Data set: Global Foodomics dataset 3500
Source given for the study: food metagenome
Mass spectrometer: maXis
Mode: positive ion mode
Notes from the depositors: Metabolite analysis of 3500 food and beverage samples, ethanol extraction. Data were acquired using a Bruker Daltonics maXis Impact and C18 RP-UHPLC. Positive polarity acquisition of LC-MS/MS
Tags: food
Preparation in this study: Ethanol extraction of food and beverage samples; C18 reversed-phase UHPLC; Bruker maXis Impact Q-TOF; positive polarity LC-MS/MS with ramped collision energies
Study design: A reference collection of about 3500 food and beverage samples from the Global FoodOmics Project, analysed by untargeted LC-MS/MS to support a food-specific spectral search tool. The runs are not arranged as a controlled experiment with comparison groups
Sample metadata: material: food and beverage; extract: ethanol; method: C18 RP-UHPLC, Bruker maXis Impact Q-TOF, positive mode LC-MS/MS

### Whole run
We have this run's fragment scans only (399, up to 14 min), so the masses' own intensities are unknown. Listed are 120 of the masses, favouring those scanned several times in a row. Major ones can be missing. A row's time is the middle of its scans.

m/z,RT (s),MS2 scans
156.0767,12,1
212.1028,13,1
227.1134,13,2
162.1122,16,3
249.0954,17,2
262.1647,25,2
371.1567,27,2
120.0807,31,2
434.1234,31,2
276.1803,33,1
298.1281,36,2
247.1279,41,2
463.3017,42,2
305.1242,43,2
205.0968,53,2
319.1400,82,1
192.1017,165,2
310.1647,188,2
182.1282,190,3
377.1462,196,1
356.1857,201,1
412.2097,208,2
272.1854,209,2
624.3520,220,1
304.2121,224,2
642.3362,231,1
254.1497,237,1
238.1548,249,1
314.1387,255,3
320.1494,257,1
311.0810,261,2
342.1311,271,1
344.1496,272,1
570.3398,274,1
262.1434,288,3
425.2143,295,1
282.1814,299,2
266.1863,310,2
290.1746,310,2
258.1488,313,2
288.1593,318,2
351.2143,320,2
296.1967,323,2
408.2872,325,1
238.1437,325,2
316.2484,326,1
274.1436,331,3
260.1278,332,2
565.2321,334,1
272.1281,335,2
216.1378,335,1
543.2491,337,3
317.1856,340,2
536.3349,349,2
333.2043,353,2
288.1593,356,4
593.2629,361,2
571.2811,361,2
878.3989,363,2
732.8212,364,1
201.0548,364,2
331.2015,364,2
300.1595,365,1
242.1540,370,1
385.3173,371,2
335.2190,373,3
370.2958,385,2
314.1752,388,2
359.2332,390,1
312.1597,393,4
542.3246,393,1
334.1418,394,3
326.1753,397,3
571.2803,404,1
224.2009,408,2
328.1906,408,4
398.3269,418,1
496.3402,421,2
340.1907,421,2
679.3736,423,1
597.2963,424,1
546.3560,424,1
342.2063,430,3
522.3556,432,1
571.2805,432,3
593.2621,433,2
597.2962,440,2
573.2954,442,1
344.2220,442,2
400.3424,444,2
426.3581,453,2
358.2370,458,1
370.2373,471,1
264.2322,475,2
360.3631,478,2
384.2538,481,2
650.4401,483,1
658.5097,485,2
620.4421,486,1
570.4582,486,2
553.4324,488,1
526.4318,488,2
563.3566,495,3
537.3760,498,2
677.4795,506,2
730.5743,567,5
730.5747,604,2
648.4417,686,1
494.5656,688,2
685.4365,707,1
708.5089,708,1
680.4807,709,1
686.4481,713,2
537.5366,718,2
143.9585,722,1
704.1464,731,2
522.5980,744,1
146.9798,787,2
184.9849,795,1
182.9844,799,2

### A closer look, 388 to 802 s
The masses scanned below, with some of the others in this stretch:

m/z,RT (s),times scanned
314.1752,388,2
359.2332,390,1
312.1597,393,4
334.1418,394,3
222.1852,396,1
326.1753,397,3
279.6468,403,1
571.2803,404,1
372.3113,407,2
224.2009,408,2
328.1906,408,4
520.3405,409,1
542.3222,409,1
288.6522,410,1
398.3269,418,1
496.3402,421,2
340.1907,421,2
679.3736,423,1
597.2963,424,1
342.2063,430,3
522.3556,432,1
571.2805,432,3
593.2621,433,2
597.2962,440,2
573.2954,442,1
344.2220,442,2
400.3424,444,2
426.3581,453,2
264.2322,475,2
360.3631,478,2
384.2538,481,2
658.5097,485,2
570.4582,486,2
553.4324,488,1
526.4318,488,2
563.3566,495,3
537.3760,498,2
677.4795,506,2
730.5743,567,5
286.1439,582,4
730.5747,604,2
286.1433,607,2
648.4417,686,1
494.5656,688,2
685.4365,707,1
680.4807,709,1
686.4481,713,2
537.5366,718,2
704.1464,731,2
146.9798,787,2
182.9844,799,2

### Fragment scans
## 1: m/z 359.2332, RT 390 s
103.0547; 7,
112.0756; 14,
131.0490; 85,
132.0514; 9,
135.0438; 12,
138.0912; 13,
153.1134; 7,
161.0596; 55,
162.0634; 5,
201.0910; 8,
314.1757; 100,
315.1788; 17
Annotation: Precursor loses C2H7N to 314.1757. Ranked ion formulas (unconfirmed): C21H31N2O3+ 0.87. The first would be C21H30N2O3 as [M+H]+. Assuming C21H31N2O3+: assigned ions: 314.1757 C19H24NO3+, 161.0596 C10H9O2+, 131.0490 C9H7O+.

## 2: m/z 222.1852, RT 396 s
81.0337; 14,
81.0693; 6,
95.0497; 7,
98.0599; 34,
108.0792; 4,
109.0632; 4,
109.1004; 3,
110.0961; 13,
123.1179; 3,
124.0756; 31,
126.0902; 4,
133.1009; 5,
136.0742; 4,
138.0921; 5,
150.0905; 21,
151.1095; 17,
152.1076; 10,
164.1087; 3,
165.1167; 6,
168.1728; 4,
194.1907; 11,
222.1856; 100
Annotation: Precursor loses CO to 194.1907. Assigned ions: 194.1907 C13H24N+, 150.0905 C9H12NO+, 124.0756 C7H10NO+, 110.0961 C7H12N+, 98.0599 C5H8NO+, 81.0337 C5H5O+. Likely the lipid FA 10:2 amide of pyrrolidine (C14H23NO, [M+H]+). Confidence 0.81.

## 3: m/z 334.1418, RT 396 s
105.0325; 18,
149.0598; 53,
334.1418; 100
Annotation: [M+Na]+ of C19H21NO3; best candidate, uncertain: Piperettine, O=C(C=CC=CC=Cc1ccc2c(c1)OCO2)N1CCCCC1. Confidence 0.61. Class: Benzodioxoles. This ion alone may not settle the call.

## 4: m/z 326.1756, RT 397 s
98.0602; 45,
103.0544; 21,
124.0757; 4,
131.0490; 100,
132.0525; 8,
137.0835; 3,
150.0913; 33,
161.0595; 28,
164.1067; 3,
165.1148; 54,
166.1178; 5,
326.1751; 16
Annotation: Peaks explained: 150.0913 C9H12NO+, 131.0490 C9H7O+, 98.0602 C5H8NO+. Likely O=C(C=CC=CCCC=Cc1ccc2c(c1)OCO2)N1CCCC1 (C20H23NO3, [M+H]+). Confidence 0.70. Class: Benzodioxoles.
Ranked candidates for C20H23NO3 [M+H]+:
O=C(C=CC=CCCC=Cc1ccc2c(c1)OCO2)N1CCCC1 0.70
not listed 0.30

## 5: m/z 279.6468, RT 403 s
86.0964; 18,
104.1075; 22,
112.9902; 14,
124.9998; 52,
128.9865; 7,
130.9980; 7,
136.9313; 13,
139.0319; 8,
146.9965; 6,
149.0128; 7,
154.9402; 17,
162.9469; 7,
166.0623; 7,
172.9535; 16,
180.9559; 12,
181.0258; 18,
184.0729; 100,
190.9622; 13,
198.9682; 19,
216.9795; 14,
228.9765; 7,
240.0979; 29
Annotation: Likely inorganic or metal-containing ion. This scan alone may not settle the call. Confidence 0.78.

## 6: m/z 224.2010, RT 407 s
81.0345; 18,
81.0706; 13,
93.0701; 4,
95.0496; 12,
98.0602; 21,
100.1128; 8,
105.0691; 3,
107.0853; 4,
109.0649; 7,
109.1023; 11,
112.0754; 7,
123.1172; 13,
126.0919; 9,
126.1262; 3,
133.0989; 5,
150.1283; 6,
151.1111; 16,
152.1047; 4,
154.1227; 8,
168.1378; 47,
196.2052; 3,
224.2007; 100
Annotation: Precursor loses C4H8 to 168.1378. Assigned product ions: 168.1378 C10H18NO+, 98.0602 C5H8NO+. Likely the lipid FA 10:2 amide of isobutylamine (C14H25NO, [M+H]+). Confidence 0.77.

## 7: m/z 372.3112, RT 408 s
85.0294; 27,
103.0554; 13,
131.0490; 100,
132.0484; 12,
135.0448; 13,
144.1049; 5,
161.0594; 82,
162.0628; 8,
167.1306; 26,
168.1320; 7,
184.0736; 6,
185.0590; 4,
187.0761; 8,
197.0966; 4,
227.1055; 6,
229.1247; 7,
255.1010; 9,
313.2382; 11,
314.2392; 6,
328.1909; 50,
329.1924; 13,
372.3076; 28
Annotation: Precursor loses C3H9N to 313.2382. Fragments: 131.0490 C9H7O+, 85.0294 C4H5O2+. Best ion formula, uncertain: C21H42NO4+. Confidence 0.52.

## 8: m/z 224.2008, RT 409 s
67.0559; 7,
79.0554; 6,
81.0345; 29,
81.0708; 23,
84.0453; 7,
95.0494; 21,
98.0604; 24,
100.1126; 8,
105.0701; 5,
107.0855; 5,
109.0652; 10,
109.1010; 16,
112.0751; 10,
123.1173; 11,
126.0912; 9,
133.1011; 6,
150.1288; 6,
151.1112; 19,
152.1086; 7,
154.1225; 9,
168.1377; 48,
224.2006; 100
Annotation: Precursor loses C4H8 to 168.1377. Assigned product ions: 168.1377 C10H18NO+, 98.0604 C5H8NO+, 95.0494 C6H7O+, 81.0708 C6H9+. Likely the lipid FA 10:2 amide of isobutylamine (C14H25NO, [M+H]+). Confidence 0.77.

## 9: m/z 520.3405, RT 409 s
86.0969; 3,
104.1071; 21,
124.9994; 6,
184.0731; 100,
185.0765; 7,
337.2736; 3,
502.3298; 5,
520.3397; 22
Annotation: Peaks explained: 184.0731 C5H15NO4P+, 124.9994 C2H6O4P+, 104.1071 C5H14NO+. Lipid: LPC 18:2 (C26H50NO7P, [M+H]+). Double-bond position and branching are not determined.

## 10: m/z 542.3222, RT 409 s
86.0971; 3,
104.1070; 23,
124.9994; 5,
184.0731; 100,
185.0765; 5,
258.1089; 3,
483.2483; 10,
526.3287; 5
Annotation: Elutes with scan 9, and the two masses fit one molecule, C26H50NO7P, as [M+H]+ there and [M+Na]+ here. From this scan alone: Precursor loses C3H9N to 483.2483. Fragments: 184.0731 C5H15NO4P+, 104.1070 C5H14NO+. Likely the lipid LPC 20:5 (C28H48NO7P, [M+H]+). Confidence 0.82.

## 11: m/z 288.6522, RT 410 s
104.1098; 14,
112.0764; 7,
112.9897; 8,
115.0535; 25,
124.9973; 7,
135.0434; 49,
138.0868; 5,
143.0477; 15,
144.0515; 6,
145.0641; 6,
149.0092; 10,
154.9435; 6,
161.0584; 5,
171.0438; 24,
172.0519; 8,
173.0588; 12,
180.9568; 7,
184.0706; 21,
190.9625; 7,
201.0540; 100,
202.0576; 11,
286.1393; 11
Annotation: Likely inorganic or metal-containing ion. This scan alone may not settle the call. Confidence 0.78.

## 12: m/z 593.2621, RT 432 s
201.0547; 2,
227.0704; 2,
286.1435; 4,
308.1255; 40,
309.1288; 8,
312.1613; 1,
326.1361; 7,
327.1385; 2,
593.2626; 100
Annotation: Best ion formula, uncertain: C34H38N2NaO6+. Confidence 0.88. Class: Benzodioxoles.

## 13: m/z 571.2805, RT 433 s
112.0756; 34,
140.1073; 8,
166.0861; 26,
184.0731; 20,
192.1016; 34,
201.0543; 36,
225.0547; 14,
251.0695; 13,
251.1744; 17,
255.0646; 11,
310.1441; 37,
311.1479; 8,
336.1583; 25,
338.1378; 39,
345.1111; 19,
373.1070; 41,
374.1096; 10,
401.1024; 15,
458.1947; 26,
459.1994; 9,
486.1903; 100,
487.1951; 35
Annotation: Assigned product ions: 486.1903 C29H28NO6+, 373.1070 C23H17O5+, 338.1378 C20H20NO4+, 310.1441 C19H20NO3+, 201.0543 C12H9O3+, 112.0756 C6H10NO+. [M+H]+ of C34H38N2O6; a weak lead is O=C(C1C=CC(c2ccc3c(c2)OCO3)C(C=Cc2ccc3c(c2)OCO3)C1C(=O)N1CCCCC1)N1CCCCC1 or something close to it. Confidence 0.51. Class: Benzodioxoles.
Ranked candidates for C34H38N2O6 [M+H]+:
O=C(C1C=CC(c2ccc3c(c2)OCO3)C(C=Cc2ccc3c(c2)OCO3)C1C(=O)N1CCCCC1)N1CCCCC1 0.29
O=C(C1C=CC(c2ccc3c(c2)OCO3)C(C(=O)N2CCCCC2)C1C=Cc1ccc2c(c1)OCO2)N1CCCCC1 0.13
Pipercyclobutanamide A(rel), O=C(C=CC1C(C=Cc2ccc3c(c2)OCO3)C(C(=O)N2CCCCC2)C1c1ccc2c(c1)OCO2)N1CCCCC1 0.05
O=C(C=CC1C(c2ccc3c(c2)OCO3)C=CC(C(=O)N2CCCCC2)C1c1ccc2c(c1)OCO2)N1CCCCC1 0.05
O=C(C1C(C=Cc2ccc3c(c2)OCO3)C(C=Cc2ccc3c(c2)OCO3)C1C(=O)N1CCCCC1)N1CCCCC1 0.03
not listed 0.45

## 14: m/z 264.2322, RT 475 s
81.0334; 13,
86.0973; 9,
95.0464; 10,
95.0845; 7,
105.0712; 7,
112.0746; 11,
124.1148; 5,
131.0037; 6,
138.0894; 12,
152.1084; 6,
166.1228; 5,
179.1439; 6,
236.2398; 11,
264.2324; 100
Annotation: Composition C17H30NO+; not identified further. This scan alone may not settle the call.

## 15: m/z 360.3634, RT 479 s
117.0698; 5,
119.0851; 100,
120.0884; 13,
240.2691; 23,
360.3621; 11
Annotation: Composition C25H46N+; not identified further. Confidence 0.91. Class: Benzene and substituted derivatives. This scan alone may not settle the call.

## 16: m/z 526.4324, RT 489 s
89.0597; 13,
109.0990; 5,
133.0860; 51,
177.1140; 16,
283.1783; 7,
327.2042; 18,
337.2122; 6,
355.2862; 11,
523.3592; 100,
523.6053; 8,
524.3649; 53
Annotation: C27H60NO8+; most likely C27H56O8 as [M+NH4]+. No structure assigned. Some main peaks are unassigned, so the spectrum may be mixed.

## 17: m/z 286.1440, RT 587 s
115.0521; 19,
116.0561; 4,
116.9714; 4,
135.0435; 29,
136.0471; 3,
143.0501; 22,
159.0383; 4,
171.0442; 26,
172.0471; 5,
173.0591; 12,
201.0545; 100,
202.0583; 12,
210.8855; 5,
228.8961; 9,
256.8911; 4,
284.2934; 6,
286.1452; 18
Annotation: Best ion formula, uncertain: C17H20NO3+. This spectrum alone may not be enough to confirm it. Confidence 0.54.

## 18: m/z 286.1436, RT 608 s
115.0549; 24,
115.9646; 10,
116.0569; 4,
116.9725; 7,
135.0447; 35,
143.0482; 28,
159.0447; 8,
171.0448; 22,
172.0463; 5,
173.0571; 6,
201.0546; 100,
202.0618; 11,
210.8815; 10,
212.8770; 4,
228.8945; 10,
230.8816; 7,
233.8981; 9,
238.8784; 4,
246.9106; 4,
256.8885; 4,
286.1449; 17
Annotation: Composition C17H20NO3+; not identified further. Confidence 0.98. Class: Benzodioxoles. This scan alone may not settle the call.

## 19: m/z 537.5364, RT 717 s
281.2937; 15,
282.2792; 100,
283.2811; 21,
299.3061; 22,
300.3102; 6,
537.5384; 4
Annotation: Fragment formulas: 299.3061 C18H39N2O+, 282.2792 C18H36NO+, 281.2937 C18H37N2+. [M+H]+ of C34H68N2O2; a weak lead is N-[2-(hexadecanoylamino)ethyl]hexadecanamide, CCCCCCCCCCCCCCCC(=O)NCCNC(=O)CCCCCCCCCCCCCCC or something close to it. Confidence 0.68. Class: Fatty Acyls.

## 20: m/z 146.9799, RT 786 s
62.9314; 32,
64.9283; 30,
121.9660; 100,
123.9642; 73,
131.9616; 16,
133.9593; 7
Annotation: Likely inorganic or metal-containing ion. Confidence 0.80.

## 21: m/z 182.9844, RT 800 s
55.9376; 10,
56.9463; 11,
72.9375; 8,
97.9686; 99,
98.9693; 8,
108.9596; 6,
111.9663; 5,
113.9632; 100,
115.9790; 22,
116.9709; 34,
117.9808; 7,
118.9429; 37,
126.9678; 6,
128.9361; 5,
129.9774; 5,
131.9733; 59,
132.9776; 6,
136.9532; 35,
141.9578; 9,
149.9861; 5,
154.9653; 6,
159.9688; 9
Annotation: Likely inorganic or metal-containing ion. Confidence 0.80.

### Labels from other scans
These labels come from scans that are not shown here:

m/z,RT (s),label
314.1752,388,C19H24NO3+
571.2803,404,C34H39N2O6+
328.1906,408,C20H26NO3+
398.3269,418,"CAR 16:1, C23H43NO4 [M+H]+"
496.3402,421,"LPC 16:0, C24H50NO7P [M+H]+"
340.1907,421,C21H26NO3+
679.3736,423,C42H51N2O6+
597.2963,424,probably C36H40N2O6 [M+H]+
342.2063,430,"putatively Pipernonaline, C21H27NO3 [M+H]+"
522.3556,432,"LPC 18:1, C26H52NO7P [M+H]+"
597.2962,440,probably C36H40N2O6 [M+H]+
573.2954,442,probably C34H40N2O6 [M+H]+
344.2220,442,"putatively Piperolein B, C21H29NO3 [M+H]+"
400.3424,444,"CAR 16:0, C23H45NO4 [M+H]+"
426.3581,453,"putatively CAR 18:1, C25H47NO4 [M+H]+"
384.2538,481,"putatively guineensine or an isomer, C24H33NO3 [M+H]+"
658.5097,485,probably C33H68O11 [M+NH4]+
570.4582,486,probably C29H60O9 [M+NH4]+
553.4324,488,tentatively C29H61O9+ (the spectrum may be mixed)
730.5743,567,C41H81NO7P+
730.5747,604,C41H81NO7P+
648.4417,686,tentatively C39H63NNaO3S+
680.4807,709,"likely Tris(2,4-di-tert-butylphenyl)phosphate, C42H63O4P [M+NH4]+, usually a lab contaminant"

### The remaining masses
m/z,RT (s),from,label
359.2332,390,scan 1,unlabelled
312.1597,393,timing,probably [M+H]+ of the molecule that gives 334.1418 (tentatively Piperettine)
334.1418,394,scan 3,"tentatively Piperettine, C19H21NO3 [M+Na]+"
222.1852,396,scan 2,"likely FA 10:2 amide of pyrrolidine, C14H23NO [M+H]+"
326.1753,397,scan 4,"likely O=C(C=CC=CCCC=Cc1ccc2c(c1)OCO2)N1CCCC1, C20H23NO3 [M+H]+"
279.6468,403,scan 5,probably an inorganic or metal-containing ion
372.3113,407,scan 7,tentatively C21H42NO4+
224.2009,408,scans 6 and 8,"likely FA 10:2 amide of isobutylamine, C14H25NO [M+H]+"
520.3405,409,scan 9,"LPC 18:2, C26H50NO7P [M+H]+"
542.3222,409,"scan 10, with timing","likely LPC 20:5, C28H48NO7P [M+H]+, though it may just be [M+Na]+ of the molecule that gives 520.3405 (LPC 18:2)"
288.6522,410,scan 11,probably an inorganic or metal-containing ion
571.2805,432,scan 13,"tentatively O=C(C1C=CC(c2ccc3c(c2)OCO3)C(C=Cc2ccc3c(c2)OCO3)C1C(=O)N1CCCCC1)N1CCCCC1 or an isomer, C34H38N2O6 [M+H]+"
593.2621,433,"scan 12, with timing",probably [M+Na]+ of the molecule that gives 571.2805 (C34H38N2O6)
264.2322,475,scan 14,probably C17H30NO+
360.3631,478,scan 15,probably C25H46N+
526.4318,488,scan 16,probably C27H56O8 [M+NH4]+ (the spectrum may be mixed)
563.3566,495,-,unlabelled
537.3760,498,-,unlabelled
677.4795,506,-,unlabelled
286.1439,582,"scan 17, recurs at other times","tentatively C17H20NO3+ (perhaps background, or a peak's tail)"
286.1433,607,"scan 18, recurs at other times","probably C17H20NO3+ (perhaps background, or a peak's tail)"
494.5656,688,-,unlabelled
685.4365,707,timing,"probably [M+Na]+ of the molecule that gives 680.4807 (likely Tris(2,4-di-tert-butylphenyl)phosphate), usually a lab contaminant"
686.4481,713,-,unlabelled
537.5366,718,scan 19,"tentatively N-[2-(hexadecanoylamino)ethyl]hexadecanamide or an isomer, C34H68N2O2 [M+H]+, usually a lab contaminant"
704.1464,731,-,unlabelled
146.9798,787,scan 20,probably an inorganic or metal-containing ion
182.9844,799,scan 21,probably an inorganic or metal-containing ion

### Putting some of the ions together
- At 394 s, 2 masses probably come from one molecule, tentatively Piperettine (C19H21NO3): 334.1418 [M+Na]+ and 312.1597 [M+H]+.
- At 432 s, 2 masses probably come from one molecule, tentatively O=C(C1C=CC(c2ccc3c(c2)OCO3)C(C=Cc2ccc3c(c2)OCO3)C1C(=O)N1CCCCC1)N1CCCCC1 or an isomer (C34H38N2O6): 571.2805 [M+H]+ and 593.2621 [M+Na]+.
- At 709 s, 2 masses probably come from one molecule, likely Tris(2,4-di-tert-butylphenyl)phosphate (C42H63O4P), usually a lab contaminant: 680.4807 [M+NH4]+ and 685.4365 [M+Na]+.